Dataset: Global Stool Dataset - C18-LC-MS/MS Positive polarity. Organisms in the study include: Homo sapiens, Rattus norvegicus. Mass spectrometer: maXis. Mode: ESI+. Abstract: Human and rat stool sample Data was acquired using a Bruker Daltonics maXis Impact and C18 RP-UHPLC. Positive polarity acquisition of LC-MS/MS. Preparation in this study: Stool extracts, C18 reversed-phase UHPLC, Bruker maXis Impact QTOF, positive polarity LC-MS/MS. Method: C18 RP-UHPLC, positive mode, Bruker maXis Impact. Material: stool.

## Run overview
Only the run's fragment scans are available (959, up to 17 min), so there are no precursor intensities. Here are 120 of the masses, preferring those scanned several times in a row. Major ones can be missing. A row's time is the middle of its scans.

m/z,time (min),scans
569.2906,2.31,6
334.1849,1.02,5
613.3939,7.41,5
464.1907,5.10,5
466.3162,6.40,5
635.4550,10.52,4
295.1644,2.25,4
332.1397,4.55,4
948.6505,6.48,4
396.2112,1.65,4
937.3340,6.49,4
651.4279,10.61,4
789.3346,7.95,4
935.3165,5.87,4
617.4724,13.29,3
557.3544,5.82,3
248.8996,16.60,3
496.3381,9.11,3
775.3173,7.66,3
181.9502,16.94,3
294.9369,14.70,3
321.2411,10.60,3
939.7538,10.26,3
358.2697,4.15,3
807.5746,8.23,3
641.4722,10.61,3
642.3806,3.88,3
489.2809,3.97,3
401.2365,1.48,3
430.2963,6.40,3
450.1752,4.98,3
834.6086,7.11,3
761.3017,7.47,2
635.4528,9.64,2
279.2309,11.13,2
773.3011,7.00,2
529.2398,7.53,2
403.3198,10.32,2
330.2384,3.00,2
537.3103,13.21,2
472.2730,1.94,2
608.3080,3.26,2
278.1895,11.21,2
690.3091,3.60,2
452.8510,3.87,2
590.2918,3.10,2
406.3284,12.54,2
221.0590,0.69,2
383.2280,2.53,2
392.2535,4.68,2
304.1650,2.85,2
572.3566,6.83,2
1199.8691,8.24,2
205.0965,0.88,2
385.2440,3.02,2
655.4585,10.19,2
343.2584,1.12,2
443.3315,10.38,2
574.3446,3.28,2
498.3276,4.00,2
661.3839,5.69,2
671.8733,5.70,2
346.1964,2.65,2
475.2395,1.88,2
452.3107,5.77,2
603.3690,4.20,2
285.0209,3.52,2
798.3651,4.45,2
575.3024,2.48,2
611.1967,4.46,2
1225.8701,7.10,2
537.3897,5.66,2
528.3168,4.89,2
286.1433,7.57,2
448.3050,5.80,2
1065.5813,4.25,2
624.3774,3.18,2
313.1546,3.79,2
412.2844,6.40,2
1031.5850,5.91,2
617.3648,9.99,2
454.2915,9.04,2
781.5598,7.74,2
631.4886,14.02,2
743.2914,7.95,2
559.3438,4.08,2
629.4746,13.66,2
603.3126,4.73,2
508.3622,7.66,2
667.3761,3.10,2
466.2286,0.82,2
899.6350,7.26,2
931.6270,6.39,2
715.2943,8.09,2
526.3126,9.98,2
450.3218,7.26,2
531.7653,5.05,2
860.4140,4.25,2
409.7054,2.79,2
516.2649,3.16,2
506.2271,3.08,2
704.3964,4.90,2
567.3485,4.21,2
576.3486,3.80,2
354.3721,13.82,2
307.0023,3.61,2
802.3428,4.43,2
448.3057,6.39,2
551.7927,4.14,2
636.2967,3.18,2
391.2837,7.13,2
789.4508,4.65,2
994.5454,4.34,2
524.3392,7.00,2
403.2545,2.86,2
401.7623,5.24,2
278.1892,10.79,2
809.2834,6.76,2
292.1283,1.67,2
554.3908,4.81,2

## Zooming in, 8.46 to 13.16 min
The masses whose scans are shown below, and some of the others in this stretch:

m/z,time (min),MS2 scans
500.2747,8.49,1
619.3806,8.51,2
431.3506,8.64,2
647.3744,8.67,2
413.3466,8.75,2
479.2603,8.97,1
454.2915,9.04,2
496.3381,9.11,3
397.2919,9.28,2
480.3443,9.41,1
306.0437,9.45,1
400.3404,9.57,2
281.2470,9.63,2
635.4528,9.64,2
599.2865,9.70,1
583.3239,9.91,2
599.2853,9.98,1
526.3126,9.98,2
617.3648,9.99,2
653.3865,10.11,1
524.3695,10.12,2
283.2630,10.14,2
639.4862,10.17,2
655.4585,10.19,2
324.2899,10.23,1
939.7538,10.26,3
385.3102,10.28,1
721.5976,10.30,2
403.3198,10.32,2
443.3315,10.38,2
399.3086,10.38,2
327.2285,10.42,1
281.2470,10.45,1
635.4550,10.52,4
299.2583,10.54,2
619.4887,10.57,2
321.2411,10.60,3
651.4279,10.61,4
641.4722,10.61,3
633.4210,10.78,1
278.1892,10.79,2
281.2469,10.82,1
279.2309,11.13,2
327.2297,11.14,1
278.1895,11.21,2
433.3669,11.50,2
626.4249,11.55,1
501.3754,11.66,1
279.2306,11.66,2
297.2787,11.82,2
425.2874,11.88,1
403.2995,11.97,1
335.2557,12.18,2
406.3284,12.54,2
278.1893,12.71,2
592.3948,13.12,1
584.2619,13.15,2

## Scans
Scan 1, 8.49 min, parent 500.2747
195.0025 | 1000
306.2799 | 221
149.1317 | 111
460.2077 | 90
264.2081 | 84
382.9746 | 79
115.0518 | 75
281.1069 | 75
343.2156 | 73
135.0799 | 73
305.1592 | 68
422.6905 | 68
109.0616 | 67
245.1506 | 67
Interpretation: By mass alone: 149.1317 C11H17+.

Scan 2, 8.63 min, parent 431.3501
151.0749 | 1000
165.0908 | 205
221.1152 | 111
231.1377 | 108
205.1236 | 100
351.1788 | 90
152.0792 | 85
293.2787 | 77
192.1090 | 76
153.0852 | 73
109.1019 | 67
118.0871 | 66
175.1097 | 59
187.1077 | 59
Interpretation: Best ion formula, uncertain: C28H47O3+.
Assigned peaks:
  109.1019 C8H13+
  151.0749 C9H11O2+
  165.0908 C10H13O2+
  221.1152 C13H17O3+
  231.1377 C15H19O2+

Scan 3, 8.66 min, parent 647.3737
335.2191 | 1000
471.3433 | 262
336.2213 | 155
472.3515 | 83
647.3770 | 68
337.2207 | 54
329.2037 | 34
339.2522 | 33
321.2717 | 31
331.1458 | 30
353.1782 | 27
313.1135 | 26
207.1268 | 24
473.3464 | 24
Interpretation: Best ion formula, uncertain: C34H56NaO10+. This scan alone may not settle the call.
Assigned peaks:
  471.3433 C28H48NaO4+
  647.3770 C34H56NaO10+ (precursor)

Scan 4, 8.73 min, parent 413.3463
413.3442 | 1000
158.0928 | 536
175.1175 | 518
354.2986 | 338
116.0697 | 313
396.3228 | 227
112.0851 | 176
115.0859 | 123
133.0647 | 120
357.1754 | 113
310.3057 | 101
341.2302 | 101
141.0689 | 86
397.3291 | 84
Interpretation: Tentatively C16:0 N-Acyl Arginine, CCCCCCCCCCCCCCCC(=O)NC(CCCN=C(N)N)C(=O)O or a related isomer (C22H44N4O3, [M+H]+). Likely class: Carboxylic acids and derivatives.
Ranked candidates for C22H44N4O3 [M+H]+:
  37% C16:0 N-Acyl Arginine, CCCCCCCCCCCCCCCC(=O)NC(CCCN=C(N)N)C(=O)O
  63% none of these
Assigned peaks:
  115.0859 C5H11N2O+
  116.0697 C5H10NO2+
  133.0647 C9H9O+
  141.0689 C11H9+
  158.0928 C6H12N3O2+
  175.1175 C6H15N4O2+
  354.2986 C21H40NO3+ (loss of CH5N3)
  396.3228 C22H42N3O3+ (loss of NH3)
  413.3442 C22H45N4O3+ (precursor)

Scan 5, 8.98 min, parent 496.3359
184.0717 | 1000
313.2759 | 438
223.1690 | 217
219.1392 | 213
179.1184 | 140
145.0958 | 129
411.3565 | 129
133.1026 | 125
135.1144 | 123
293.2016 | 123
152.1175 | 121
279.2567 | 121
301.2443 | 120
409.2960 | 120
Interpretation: Best ion formula, uncertain: C24H51NO7P+. This scan alone may not settle the call.

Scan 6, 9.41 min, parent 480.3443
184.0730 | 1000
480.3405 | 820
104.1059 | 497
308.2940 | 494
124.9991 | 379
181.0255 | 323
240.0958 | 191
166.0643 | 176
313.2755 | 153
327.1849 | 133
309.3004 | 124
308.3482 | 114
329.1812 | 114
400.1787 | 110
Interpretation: C24H51NO6P+; most likely C24H50NO6P as [M+H]+. No structure assigned. Likely class: Glycerophospholipids.
Assigned peaks:
  104.1059 C5H14NO+
  124.9991 C2H6O4P+
  181.0255 C5H10O5P+
  184.0730 C5H15NO4P+
  308.2940 C20H38NO+
  313.2755 C22H35N+•
  480.3405 C24H51NO6P+ (precursor)

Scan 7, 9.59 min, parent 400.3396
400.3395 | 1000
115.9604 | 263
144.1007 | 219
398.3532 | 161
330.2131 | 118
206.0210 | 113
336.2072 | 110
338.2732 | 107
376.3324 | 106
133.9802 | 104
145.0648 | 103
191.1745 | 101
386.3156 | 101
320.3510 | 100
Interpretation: The ion is C23H46NO4+. This scan alone may not settle the call.

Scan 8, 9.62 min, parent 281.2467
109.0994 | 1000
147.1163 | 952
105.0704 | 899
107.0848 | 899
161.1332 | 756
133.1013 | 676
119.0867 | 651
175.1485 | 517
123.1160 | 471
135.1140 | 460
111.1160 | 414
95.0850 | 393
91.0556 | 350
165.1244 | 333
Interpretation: The ion is C18H33O2+.
Assigned peaks:
  95.0850 C7H11+
  105.0704 C8H9+
  107.0848 C8H11+
  111.1160 C8H15+
  123.1160 C9H15+
  133.1013 C10H13+
  147.1163 C11H15+

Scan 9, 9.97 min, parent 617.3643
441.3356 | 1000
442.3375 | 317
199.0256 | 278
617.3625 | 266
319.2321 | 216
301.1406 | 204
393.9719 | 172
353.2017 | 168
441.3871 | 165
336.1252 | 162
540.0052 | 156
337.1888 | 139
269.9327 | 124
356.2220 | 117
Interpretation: Best ion formula, uncertain: C33H54NaO9+.

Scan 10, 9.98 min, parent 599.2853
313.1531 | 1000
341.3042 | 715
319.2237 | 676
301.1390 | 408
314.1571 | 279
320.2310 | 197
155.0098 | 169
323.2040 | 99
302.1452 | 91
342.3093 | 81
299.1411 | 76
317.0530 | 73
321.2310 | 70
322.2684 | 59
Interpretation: Best ion formula, uncertain: C34H39N4O6+. This scan alone may not settle the call.

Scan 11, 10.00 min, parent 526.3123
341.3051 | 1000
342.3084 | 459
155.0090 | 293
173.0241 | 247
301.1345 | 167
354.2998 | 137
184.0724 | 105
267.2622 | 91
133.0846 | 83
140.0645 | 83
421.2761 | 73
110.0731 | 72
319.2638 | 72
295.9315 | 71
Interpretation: Tentatively the lipid LPS 18:0 (C24H48NO9P, [M+H]+).
Assigned peaks:
  133.0846 C6H13O3+
  155.0090 C3H8O5P+
  184.0724 C5H15NO4P+
  319.2638 C21H35O2+
  341.3051 C21H41O3+
  354.2998 C21H40NO3+

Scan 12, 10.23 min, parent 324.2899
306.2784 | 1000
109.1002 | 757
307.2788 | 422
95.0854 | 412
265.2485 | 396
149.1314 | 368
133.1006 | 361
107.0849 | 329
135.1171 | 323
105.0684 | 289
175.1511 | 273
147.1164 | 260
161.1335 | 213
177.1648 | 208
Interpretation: Tentatively the lipid NAE 18:2 (C20H37NO2, [M+H]+).
Assigned peaks:
  95.0854 C7H11+
  107.0849 C8H11+
  109.1002 C8H13+
  133.1006 C10H13+
  135.1171 C10H15+
  147.1164 C11H15+
  149.1314 C11H17+
  306.2784 C20H36NO+ (loss of H2O)

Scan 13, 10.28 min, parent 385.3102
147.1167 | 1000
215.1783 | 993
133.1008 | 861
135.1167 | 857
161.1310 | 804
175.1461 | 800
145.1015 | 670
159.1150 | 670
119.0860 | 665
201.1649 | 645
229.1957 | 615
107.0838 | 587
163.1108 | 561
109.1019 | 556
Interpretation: Tentative formulas, best first: C26H41O2+ 0.70. If C26H41O2+: fragment formulas: 229.1957 C17H25+, 215.1783 C16H23+, 163.1108 C11H15O+, 161.1310 C12H17+, 147.1167 C11H15+, 145.1015 C11H13+, 135.1167 C10H15+, 133.1008 C10H13+, 119.0860 C9H11+, 109.1019 C8H13+.

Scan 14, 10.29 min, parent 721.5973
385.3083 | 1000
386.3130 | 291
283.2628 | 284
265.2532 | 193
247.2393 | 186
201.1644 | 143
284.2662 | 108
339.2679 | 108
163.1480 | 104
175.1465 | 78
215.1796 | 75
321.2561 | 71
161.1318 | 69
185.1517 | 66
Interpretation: By mass alone: 163.1480 C12H19+, 161.1318 C12H17+.

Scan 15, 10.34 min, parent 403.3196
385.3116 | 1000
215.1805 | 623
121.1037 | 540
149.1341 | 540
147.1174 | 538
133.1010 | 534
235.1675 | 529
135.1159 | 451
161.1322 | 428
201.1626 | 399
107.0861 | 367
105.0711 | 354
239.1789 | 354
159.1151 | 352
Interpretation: Tentatively CCOC(=O)CCC(C)C1CCC2C3CCC4CC(O)CCC4(C)C3CC(O)C12C or a related isomer (C26H44O4, [M+H-H2O]+).

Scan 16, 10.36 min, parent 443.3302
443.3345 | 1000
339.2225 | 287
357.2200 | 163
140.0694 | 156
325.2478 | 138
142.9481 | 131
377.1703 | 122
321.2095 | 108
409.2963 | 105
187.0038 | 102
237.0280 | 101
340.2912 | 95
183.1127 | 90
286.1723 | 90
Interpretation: Tentative formulas, best first: C24H47N2O3S+ 0.13.

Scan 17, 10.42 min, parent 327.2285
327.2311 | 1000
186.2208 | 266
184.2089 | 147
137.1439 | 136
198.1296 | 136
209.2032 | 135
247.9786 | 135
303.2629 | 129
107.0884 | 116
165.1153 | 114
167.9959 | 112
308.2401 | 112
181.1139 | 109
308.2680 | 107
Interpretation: Best ion formula, uncertain: C20H32NaO2+. This scan alone may not settle the call. Some main peaks are unassigned, so the spectrum may be mixed.

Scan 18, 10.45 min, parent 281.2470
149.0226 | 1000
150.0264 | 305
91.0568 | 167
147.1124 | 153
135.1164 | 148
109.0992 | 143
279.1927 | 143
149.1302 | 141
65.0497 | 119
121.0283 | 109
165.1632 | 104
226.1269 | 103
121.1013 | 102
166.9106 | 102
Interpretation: Best ion formula, uncertain: C18H33O2+. Some main peaks are unassigned, so the spectrum may be mixed.

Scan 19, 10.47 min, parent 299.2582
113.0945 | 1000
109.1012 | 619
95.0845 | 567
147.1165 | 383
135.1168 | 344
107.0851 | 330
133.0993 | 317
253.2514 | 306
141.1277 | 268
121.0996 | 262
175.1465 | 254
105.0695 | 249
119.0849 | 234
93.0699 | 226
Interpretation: The ion is C18H35O3+.
Assigned peaks:
  93.0699 C7H9+
  95.0845 C7H11+
  105.0695 C8H9+
  107.0851 C8H11+
  109.1012 C8H13+
  119.0849 C9H11+
  135.1168 C10H15+
  141.1277 C9H17O+
  147.1165 C11H15+
  253.2514 C17H33O+ (loss of CH2O2)

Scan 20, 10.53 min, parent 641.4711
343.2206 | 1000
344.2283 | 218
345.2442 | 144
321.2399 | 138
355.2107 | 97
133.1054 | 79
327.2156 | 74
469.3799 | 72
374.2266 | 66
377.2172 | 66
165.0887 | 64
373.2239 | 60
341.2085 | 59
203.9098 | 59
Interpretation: Best ion formula, uncertain: C38H66NaO6+. This scan alone may not settle the call. Some main peaks are unassigned, so the spectrum may be mixed.

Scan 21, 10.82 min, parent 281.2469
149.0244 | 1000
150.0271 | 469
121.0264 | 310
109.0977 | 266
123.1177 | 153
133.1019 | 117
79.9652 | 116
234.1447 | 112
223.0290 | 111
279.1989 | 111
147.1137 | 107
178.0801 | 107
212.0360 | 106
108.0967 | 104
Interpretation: Best ion formula, uncertain: C18H33O2+. Some main peaks are unassigned, so the spectrum may be mixed.

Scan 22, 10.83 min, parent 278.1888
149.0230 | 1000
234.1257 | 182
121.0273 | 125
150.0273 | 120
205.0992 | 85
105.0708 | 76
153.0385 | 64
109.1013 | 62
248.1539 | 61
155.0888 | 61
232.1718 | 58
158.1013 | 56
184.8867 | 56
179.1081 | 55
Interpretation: Best ion formula, uncertain: C20H24N+. This scan alone may not settle the call. Some main peaks are unassigned, so the spectrum may be mixed.

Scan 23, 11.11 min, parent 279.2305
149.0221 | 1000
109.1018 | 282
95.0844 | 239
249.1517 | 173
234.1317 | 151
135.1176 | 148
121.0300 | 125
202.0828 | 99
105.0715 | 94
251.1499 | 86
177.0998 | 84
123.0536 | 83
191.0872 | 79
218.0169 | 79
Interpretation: Best ion formula, uncertain: C18H31O2+. Some main peaks are unassigned, so the spectrum may be mixed.

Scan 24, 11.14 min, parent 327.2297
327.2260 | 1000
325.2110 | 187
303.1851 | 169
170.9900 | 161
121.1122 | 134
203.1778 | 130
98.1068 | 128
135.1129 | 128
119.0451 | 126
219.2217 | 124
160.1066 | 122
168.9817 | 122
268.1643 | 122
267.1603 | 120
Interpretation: Best ion formula, uncertain: C20H32NaO2+. Some main peaks are unassigned, so the spectrum may be mixed.

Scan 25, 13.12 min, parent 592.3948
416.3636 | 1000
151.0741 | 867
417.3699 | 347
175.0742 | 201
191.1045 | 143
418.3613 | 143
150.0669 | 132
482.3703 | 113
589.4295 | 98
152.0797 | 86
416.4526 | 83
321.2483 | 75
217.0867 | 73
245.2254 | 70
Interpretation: Mass differences fit C6H8O6 to 416.3636.

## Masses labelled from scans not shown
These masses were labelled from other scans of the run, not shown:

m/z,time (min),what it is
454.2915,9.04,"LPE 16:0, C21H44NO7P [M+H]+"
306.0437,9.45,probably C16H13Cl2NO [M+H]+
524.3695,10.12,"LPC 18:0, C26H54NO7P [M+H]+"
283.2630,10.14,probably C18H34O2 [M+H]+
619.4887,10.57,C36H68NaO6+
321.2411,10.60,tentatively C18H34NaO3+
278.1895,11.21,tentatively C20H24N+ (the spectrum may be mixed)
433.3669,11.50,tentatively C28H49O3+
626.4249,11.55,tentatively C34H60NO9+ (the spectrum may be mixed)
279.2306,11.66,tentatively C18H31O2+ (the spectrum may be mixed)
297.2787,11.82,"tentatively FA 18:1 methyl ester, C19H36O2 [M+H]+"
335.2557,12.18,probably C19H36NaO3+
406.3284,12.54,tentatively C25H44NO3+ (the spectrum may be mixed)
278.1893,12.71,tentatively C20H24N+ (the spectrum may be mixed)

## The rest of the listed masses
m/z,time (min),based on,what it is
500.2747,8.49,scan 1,not assigned
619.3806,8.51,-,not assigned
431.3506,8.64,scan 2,tentatively C28H47O3+
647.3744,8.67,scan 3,tentatively C34H56NaO10+
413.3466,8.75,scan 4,"tentatively C16:0 N-Acyl Arginine or an isomer, C22H44N4O3 [M+H]+"
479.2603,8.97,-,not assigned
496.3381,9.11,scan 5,tentatively C24H51NO7P+
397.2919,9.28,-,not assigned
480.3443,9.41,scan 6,probably C24H50NO6P [M+H]+
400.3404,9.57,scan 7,probably C23H46NO4+
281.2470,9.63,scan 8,C18H33O2+
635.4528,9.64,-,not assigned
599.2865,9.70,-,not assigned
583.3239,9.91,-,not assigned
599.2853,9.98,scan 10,tentatively C34H39N4O6+
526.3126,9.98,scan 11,"tentatively LPS 18:0, C24H48NO9P [M+H]+"
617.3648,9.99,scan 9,tentatively C33H54NaO9+
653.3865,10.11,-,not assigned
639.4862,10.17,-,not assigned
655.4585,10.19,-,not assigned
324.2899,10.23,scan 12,"tentatively NAE 18:2, C20H37NO2 [M+H]+"
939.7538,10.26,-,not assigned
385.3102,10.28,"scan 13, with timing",probably [M+H-2H2O]+ of the molecule that gives 403.3198 (C26H44O4)
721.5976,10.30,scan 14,not assigned
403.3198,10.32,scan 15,"tentatively CCOC(=O)CCC(C)C1CCC2C3CCC4CC(O)CCC4(C)C3CC(O)C12C or an isomer, C26H44O4 [M+H-H2O]+"
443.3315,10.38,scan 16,not assigned
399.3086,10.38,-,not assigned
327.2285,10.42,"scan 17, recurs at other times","tentatively C20H32NaO2+ (the spectrum may be mixed) (perhaps background, or a peak's tail)"
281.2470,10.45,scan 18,tentatively C18H33O2+ (the spectrum may be mixed)
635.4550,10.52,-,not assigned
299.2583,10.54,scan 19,C18H35O3+
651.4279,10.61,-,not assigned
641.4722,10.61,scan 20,tentatively C38H66NaO6+ (the spectrum may be mixed)
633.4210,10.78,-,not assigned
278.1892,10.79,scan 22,tentatively C20H24N+ (the spectrum may be mixed)
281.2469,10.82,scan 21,tentatively C18H33O2+ (the spectrum may be mixed)
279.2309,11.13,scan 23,tentatively C18H31O2+ (the spectrum may be mixed)
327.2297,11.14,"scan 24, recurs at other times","tentatively C20H32NaO2+ (the spectrum may be mixed) (perhaps background, or a peak's tail)"
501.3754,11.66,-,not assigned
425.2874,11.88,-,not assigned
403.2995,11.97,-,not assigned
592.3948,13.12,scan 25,not assigned
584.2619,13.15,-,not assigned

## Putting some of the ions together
- At 10.32 min, 2 masses probably come from one molecule, tentatively CCOC(=O)CCC(C)C1CCC2C3CCC4CC(O)CCC4(C)C3CC(O)C12C or an isomer (C26H44O4): 403.3198 [M+H-H2O]+ and 385.3102 [M+H-2H2O]+.